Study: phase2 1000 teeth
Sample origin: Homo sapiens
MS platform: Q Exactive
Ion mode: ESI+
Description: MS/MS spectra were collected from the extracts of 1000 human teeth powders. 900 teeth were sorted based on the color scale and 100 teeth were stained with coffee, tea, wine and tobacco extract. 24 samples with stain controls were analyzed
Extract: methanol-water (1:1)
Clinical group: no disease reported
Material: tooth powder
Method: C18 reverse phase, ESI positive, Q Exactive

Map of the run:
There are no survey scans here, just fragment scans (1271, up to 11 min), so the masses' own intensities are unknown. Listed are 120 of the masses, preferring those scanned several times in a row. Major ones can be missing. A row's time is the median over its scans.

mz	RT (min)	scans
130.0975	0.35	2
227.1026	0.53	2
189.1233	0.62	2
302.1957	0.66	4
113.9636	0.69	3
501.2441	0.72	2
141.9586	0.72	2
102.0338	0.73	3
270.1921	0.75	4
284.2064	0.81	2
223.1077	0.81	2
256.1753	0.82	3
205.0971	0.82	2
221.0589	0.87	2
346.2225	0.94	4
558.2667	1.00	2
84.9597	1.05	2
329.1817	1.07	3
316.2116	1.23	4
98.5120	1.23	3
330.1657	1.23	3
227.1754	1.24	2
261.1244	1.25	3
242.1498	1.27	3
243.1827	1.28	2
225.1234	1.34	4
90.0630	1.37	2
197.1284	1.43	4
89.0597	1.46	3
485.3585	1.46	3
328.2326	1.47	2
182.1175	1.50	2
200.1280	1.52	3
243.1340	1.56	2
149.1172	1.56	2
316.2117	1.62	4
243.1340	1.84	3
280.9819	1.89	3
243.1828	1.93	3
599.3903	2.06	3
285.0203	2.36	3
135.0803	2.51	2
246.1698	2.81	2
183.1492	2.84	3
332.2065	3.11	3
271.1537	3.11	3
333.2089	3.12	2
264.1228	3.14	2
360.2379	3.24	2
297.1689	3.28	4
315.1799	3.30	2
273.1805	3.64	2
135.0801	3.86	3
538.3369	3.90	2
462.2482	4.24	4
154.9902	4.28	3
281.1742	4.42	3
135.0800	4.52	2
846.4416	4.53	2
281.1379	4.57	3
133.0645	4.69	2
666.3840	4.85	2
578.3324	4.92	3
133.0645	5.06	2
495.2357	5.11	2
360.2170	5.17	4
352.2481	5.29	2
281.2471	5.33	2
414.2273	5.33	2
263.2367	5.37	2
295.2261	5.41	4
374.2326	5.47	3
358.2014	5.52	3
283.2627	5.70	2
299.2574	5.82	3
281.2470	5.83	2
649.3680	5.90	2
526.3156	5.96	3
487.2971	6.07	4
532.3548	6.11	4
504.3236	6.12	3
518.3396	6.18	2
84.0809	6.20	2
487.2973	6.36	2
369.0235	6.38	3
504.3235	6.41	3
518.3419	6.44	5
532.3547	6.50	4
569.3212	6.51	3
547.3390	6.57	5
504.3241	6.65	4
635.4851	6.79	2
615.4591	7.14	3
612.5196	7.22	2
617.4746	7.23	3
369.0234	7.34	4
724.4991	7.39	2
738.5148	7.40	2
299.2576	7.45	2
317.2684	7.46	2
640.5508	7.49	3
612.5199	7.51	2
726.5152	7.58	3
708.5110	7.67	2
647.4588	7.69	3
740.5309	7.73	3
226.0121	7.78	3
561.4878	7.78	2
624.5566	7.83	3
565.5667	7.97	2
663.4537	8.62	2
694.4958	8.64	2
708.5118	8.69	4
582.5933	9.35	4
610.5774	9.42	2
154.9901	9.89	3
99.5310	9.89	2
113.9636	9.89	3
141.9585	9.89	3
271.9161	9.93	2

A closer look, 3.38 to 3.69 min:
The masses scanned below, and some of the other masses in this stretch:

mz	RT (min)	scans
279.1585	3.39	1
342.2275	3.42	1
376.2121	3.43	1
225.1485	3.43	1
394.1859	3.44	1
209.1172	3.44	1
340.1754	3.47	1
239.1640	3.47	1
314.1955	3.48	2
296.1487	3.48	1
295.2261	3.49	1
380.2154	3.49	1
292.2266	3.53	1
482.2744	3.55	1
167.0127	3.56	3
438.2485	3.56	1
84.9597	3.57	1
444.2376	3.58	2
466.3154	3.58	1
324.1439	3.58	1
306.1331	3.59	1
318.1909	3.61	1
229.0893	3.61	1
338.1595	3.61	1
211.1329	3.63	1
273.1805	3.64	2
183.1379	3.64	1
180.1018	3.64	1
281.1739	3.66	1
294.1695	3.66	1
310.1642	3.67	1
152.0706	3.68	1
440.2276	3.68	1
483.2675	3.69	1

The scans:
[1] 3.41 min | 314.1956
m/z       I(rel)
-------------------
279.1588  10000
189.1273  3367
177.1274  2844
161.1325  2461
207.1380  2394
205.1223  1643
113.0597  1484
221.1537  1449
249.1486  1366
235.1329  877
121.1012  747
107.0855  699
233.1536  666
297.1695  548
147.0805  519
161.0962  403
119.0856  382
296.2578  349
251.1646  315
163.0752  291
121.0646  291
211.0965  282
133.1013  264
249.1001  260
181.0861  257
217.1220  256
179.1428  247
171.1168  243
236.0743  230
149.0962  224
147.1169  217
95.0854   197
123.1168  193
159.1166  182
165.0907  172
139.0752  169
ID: Ion formula C16H28NO5+; adduct and structure open. Estimated probability 0.99.
Annotated peaks: 107.0855 = C8H11+; 113.0597 = C6H9O2+; 121.1012 = C9H13+ (C7H15NO5 lost); 147.0805 = C10H11O+; 161.0962 = C11H13O+; 161.1325 = C12H17+ (C4H11NO5 lost); 177.1274 = C12H17O+ (C4H11NO4 lost); 189.1273 = C13H17O+; 205.1223 = C13H17O2+; 207.1380 = C13H19O2+ (C3H9NO3 lost); 221.1537 = C14H21O2+ (C2H7NO3 lost); 233.1536 = C15H21O2+; 235.1329 = C14H19O3+; 249.1486 = C15H21O3+; 279.1588 = C16H23O4+ (H2O + NH3 lost); 297.1695 = C16H25O5+ (NH3 lost)

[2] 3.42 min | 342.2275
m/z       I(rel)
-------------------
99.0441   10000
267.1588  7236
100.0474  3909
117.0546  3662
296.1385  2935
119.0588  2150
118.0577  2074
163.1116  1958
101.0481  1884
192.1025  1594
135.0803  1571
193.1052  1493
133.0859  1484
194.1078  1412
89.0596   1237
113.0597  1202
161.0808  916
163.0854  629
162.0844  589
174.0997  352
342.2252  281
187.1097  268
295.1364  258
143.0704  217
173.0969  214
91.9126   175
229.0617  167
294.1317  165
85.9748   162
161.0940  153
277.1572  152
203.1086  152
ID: Ion formula probably C18H32NO5+. This spectrum alone may not be enough to confirm it. Estimated probability 0.67.
Annotated peaks: 99.0441 = C5H7O2+; 113.0597 = C6H9O2+; 117.0546 = C5H9O3+; 135.0803 = C9H11O+; 161.0808 = C7H13O4+ (C11H19NO lost); 163.1116 = C11H15O+ (C7H17NO4 lost); 267.1588 = C15H23O4+ (C3H9NO lost); 342.2252 = precursor

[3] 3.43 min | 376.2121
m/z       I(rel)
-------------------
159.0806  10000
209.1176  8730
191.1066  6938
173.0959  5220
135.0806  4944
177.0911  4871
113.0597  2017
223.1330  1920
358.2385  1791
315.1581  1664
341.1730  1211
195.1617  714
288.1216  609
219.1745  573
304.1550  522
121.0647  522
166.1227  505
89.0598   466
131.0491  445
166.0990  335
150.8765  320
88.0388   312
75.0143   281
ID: Likely Bisphenol A (2,3-dihydroxypropyl) glycidyl ether, CC(C)(c1ccc(OCC(O)CO)cc1)c1ccc(OCC2CO2)cc1 or a close isomer (C21H26O5, [M+NH4]+). Estimated probability 0.90. Class: Benzene and substituted derivatives.
Structure candidates for C21H26O5 [M+NH4]+, most likely first: Bisphenol A (2,3-dihydroxypropyl) glycidyl ether, CC(C)(c1ccc(OCC(O)CO)cc1)c1ccc(OCC2CO2)cc1, p=0.38; COC(O)COc1ccc(C(C)(C)c2ccc(OCC3CO3)cc2)cc1, p=0.05; not listed, p=0.57
Annotated peaks: 113.0597 = C6H9O2+; 121.0647 = C8H9O+; 131.0491 = C9H7O+; 135.0806 = C9H11O+; 159.0806 = C11H11O+; 166.1227 = C10H16NO+; 173.0959 = C12H13O+; 177.0911 = C11H13O2+ (C10H17NO3 lost); 191.1066 = C12H15O2+ (C9H15NO3 lost); 209.1176 = C12H17O3+ (C9H13NO2 lost); 219.1745 = C15H23O+ (C6H7NO4 lost); 223.1330 = C13H19O3+ (C8H11NO2 lost); 304.1550 = C17H22NO4+ (C4H8O lost); 315.1581 = C19H23O4+ (C2H7NO lost)

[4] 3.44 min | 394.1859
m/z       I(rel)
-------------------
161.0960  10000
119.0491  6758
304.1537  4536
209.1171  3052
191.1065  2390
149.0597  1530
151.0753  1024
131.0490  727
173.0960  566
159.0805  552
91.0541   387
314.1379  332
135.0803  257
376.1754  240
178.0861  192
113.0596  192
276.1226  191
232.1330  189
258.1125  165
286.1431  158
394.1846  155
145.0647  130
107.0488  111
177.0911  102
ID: Ion formula probably C20H28NO7+. Estimated probability 0.87.
Annotated peaks: 119.0491 = C8H7O+; 131.0490 = C9H7O+; 149.0597 = C9H9O2+; 151.0753 = C9H11O2+; 159.0805 = C11H11O+; 161.0960 = C11H13O+; 173.0960 = C12H13O+; 191.1065 = C12H15O2+; 209.1171 = C12H17O3+ (C8H11NO4 lost); 304.1537 = C17H22NO4+ (C3H6O3 lost); 394.1846 = precursor

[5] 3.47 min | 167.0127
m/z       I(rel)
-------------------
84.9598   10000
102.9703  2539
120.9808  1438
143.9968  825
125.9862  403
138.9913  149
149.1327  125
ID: Likely inorganic or metal-containing ion. Estimated probability 0.80.

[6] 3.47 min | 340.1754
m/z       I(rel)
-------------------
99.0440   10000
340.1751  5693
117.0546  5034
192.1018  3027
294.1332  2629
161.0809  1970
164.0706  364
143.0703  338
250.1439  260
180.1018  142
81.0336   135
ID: Ion formula C17H26NO6+; adduct and structure open. Estimated probability 0.99.
Annotated peaks: 99.0440 = C5H7O2+; 117.0546 = C5H9O3+; 161.0809 = C7H13O4+ (C10H13NO2 lost); 192.1018 = C11H14NO2+ (C6H12O4 lost); 294.1332 = C15H20NO5+ (C2H6O lost); 340.1751 = precursor

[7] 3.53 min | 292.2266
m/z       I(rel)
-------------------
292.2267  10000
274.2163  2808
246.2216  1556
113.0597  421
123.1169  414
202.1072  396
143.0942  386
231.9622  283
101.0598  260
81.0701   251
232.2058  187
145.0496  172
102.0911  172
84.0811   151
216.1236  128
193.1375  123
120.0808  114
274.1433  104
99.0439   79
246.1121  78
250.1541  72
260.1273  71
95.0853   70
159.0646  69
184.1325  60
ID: Ion formula C18H30NO2+; adduct and structure open. Estimated probability 0.96.
Annotated peaks: 81.0701 = C6H9+; 84.0811 = C5H10N+; 101.0598 = C5H9O2+ (C13H21N lost); 102.0911 = C5H12NO+ (C13H18O lost); 113.0597 = C6H9O2+ (C12H21N lost); 120.0808 = C8H10N+ (C10H20O2 lost); 123.1169 = C9H15+ (C9H15NO2 lost); 232.2058 = C16H26N+ (C2H4O2 lost); 246.2216 = C17H28N+ (CH2O2 lost); 274.2163 = C18H28NO+ (H2O lost); 292.2267 = precursor

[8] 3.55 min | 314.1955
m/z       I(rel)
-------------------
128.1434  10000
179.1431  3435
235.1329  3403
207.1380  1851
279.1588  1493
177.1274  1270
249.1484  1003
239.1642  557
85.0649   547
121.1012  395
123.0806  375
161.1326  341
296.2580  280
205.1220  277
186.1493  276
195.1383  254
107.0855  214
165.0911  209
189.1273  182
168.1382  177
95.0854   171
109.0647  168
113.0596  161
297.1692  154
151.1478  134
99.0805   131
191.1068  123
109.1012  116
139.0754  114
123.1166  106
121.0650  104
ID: Ion formula probably C16H28NO5+. Estimated probability 0.65.
Annotated peaks: 85.0649 = C5H9O+; 128.1434 = C8H18N+ (C8H10O5 lost); 177.1274 = C12H17O+ (C4H11NO4 lost); 179.1431 = C12H19O+ (C4H9NO4 lost); 207.1380 = C13H19O2+ (C3H9NO3 lost); 235.1329 = C14H19O3+; 239.1642 = C14H23O3+ (C2H5NO2 lost); 249.1484 = C15H21O3+; 279.1588 = C16H23O4+ (H2O + NH3 lost)

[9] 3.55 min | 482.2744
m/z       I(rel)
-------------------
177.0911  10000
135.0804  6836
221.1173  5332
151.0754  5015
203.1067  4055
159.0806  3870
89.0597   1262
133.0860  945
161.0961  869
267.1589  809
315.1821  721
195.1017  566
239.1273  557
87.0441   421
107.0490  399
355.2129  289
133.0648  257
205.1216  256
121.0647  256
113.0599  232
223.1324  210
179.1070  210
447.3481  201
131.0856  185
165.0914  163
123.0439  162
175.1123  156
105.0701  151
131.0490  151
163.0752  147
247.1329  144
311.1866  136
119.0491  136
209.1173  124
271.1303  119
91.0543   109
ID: Likely formula C25H36O8 ([M+NH4]+, ion C25H40NO8+). Estimated probability 0.98.
Annotated peaks: 87.0441 = C4H7O2+; 89.0597 = C4H9O2+; 133.0860 = C6H13O3+; 135.0804 = C9H11O+; 151.0754 = C9H11O2+; 159.0806 = C11H11O+; 161.0961 = C11H13O+; 177.0911 = C11H13O2+; 195.1017 = C11H15O3+; 203.1067 = C13H15O2+; 221.1173 = C13H17O3+; 239.1273 = C13H19O4+; 267.1589 = C15H23O4+

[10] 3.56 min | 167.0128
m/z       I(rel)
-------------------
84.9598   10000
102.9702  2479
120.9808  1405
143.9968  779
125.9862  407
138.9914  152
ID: Likely inorganic or metal-containing ion. Estimated probability 0.80.

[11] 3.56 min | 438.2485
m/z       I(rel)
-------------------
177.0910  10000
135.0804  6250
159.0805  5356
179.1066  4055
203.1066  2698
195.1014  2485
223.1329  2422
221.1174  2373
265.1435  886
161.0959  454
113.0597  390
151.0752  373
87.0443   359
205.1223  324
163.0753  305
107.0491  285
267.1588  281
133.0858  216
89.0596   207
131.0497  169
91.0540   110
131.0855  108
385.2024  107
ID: Likely formula C23H32O7 ([M+NH4]+, ion C23H36NO7+). Estimated probability 0.99.
Annotated peaks: 135.0804 = C9H11O+; 159.0805 = C11H11O+; 161.0959 = C11H13O+; 177.0910 = C11H13O2+; 179.1066 = C11H15O2+; 195.1014 = C11H15O3+; 203.1066 = C13H15O2+; 221.1174 = C13H17O3+; 223.1329 = C13H19O3+; 265.1435 = C15H21O4+ (C8H15NO3 lost)

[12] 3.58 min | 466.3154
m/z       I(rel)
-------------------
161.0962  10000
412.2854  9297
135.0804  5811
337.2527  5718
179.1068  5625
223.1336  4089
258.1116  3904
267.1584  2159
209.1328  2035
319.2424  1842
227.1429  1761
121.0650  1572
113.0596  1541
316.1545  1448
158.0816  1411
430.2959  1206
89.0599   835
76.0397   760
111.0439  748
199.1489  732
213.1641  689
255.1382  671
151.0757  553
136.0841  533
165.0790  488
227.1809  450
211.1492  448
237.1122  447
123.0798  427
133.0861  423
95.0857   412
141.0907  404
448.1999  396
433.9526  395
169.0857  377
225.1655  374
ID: [M+H]+ of C26H43NO6; best candidate, uncertain: glycocholic acid, CC(CCC(=O)NCC(=O)O)C1CCC2C3C(O)CC4CC(O)CCC4(C)C3CC(O)C12C. Estimated probability 0.63. Class: Steroids and steroid derivatives.
Structure candidates for C26H43NO6 [M+H]+, most likely first: glycocholic acid, CC(CCC(=O)NCC(=O)O)C1CCC2C3C(O)CC4CC(O)CCC4(C)C3CC(O)C12C, p=0.63; CC(CCC(=O)NCC(=O)O)C1CCC2C3(O)CCC4CC(O)CCC4(C)C3CC(O)C12C, p=0.14; glycohyocholic acid, CC(CCC(=O)NCC(=O)O)C1CCC2C3C(O)C(O)C4CC(O)CCC4(C)C3CCC12C, p=0.03; not listed, p=0.20
Annotated peaks: 76.0397 = C2H6NO2+; 95.0857 = C7H11+; 111.0439 = C6H7O2+; 113.0596 = C6H9O2+; 121.0650 = C8H9O+; 123.0798 = C8H11O+; 135.0804 = C9H11O+; 141.0907 = C8H13O2+; 151.0757 = C9H11O2+; 158.0816 = C7H12NO3+; 161.0962 = C11H13O+; 179.1068 = C11H15O2+; 199.1489 = C15H19+; 209.1328 = C16H17+; 213.1641 = C16H21+; 223.1336 = C13H19O3+; 227.1429 = C16H19O+; 237.1122 = C13H17O4+; 255.1382 = C17H19O2+; 267.1584 = C15H23O4+ (C11H21NO2 lost); 319.2424 = C24H31+; 337.2527 = C24H33O+; 412.2854 = C26H38NO3+ (3 H2O lost); 430.2959 = C26H40NO4+ (2 H2O lost)

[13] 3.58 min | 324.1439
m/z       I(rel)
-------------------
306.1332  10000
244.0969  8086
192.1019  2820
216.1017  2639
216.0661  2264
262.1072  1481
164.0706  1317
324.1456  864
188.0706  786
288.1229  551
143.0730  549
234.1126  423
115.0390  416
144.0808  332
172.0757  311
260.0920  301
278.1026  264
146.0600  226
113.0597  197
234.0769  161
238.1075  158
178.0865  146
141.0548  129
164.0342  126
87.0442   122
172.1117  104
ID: Likely formula C16H21NO6 ([M+H]+, ion C16H22NO6+). Estimated probability 0.97. Class: Benzene and substituted derivatives.
Annotated peaks: 115.0390 = C5H7O3+; 164.0706 = C9H10NO2+ (C7H12O4 lost); 188.0706 = C11H10NO2+ (C5H12O4 lost); 192.1019 = C11H14NO2+ (C5H8O4 lost); 216.1017 = C13H14NO2+ (C3H8O4 lost); 234.1126 = C13H16NO3+ (C3H6O3 lost); 244.0969 = C14H14NO3+; 262.1072 = C14H16NO4+ (C2H6O2 lost); 288.1229 = C16H18NO4+ (2 H2O lost); 306.1332 = C16H20NO5+ (H2O lost); 324.1456 = precursor

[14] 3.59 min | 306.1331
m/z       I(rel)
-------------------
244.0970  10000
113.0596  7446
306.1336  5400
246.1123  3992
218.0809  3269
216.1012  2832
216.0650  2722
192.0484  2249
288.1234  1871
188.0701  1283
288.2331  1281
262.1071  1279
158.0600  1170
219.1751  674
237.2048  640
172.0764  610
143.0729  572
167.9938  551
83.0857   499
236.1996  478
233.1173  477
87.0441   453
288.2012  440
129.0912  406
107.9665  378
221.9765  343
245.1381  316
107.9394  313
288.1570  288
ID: Comes out with scan 13, and together they fit one molecule, C16H21NO6, as [M+H]+ there and [M+H-H2O]+ here. So this ion is probably C16H20NO5+.
Annotated peaks: 83.0857 = C6H11+; 87.0441 = C4H7O2+; 113.0596 = C6H9O2+ (C10H11NO3 lost); 129.0912 = C7H13O2+ (C9H7NO3 lost); 158.0600 = C10H8NO+ (C6H12O4 lost); 172.0764 = C11H10NO+ (C5H10O4 lost); 188.0701 = C11H10NO2+ (C5H10O3 lost); 216.0650 = C12H10NO3+ (C4H10O2 lost); 216.1012 = C13H14NO2+ (C3H6O3 lost); 218.0809 = C12H12NO3+ (C4H8O2 lost); 233.1173 = C14H17O3+ (C2H3NO2 lost); 244.0970 = C14H14NO3+ (C2H6O2 lost); 246.1123 = C14H16NO3+ (C2H4O2 lost); 262.1071 = C14H16NO4+ (C2H4O lost); 288.1234 = C16H18NO4+ (H2O lost); 306.1336 = precursor

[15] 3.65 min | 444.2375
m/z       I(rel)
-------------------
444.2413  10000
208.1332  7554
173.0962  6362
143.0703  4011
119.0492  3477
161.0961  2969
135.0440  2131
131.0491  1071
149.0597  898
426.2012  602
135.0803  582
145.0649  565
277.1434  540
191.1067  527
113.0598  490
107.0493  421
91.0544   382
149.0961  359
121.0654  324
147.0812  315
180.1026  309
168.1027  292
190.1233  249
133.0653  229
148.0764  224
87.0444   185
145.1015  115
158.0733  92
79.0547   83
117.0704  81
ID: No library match. Ranked ion formulas (unconfirmed): C25H34NO6+ 0.86. If C25H34NO6+: peaks explained: 277.1434 C16H21O4+, 208.1332 C12H18NO2+, 191.1067 C12H15O2+, 180.1026 C10H14NO2+, 173.0962 C12H13O+, 161.0961 C11H13O+, 149.0961 C10H13O+, 149.0597 C9H9O2+, 147.0812 C10H11O+, 145.0649 C10H9O+, 143.0703 C7H11O3+, 135.0803 C9H11O+, 135.0440 C8H7O2+, 131.0491 C9H7O+, 121.0654 C8H9O+, 119.0492 C8H7O+, 113.0598 C6H9O2+, 107.0493 C7H7O+, 91.0544 C7H7+.

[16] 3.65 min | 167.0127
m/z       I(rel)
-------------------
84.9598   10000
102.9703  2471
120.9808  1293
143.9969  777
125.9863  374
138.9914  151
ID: Likely inorganic or metal-containing ion. Estimated probability 0.80.

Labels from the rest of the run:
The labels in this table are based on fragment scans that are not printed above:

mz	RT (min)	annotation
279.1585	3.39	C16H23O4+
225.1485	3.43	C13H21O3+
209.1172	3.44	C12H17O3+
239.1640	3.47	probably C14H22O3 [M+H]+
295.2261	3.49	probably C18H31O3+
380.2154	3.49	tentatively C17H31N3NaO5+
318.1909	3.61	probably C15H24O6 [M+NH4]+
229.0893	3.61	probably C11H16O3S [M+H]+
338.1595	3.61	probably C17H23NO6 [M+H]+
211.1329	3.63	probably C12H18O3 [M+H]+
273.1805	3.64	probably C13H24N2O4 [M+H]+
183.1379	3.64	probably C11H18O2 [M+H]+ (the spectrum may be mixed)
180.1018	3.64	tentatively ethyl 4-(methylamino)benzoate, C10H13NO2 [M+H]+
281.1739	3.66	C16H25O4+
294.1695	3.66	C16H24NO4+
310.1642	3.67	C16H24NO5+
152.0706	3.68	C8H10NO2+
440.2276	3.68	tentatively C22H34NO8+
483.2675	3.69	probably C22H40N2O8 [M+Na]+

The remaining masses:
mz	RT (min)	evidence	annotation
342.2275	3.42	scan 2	tentatively C18H32NO5+
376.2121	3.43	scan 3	likely Bisphenol A (2,3-dihydroxypropyl) glycidyl ether or an isomer, C21H26O5 [M+NH4]+, usually a lab contaminant
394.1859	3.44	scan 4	tentatively C20H28NO7+
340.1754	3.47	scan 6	C17H26NO6+
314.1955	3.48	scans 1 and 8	C16H28NO5+
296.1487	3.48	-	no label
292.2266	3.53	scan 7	C18H30NO2+
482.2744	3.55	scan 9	probably C25H36O8 [M+NH4]+
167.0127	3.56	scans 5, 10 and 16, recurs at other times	probably an inorganic or metal-containing ion (perhaps background, or a peak's tail)
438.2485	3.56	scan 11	probably C23H32O7 [M+NH4]+
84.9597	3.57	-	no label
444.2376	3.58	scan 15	no label
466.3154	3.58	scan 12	tentatively glycocholic acid, C26H43NO6 [M+H]+
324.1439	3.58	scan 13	probably C16H21NO6 [M+H]+
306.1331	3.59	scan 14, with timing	probably [M+H-H2O]+ of the molecule that gives 324.1439 (C16H21NO6)

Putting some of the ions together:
- At 3.58 min, 2 masses probably come from one molecule, C16H21NO6: 324.1439 [M+H]+ and 306.1331 [M+H-H2O]+.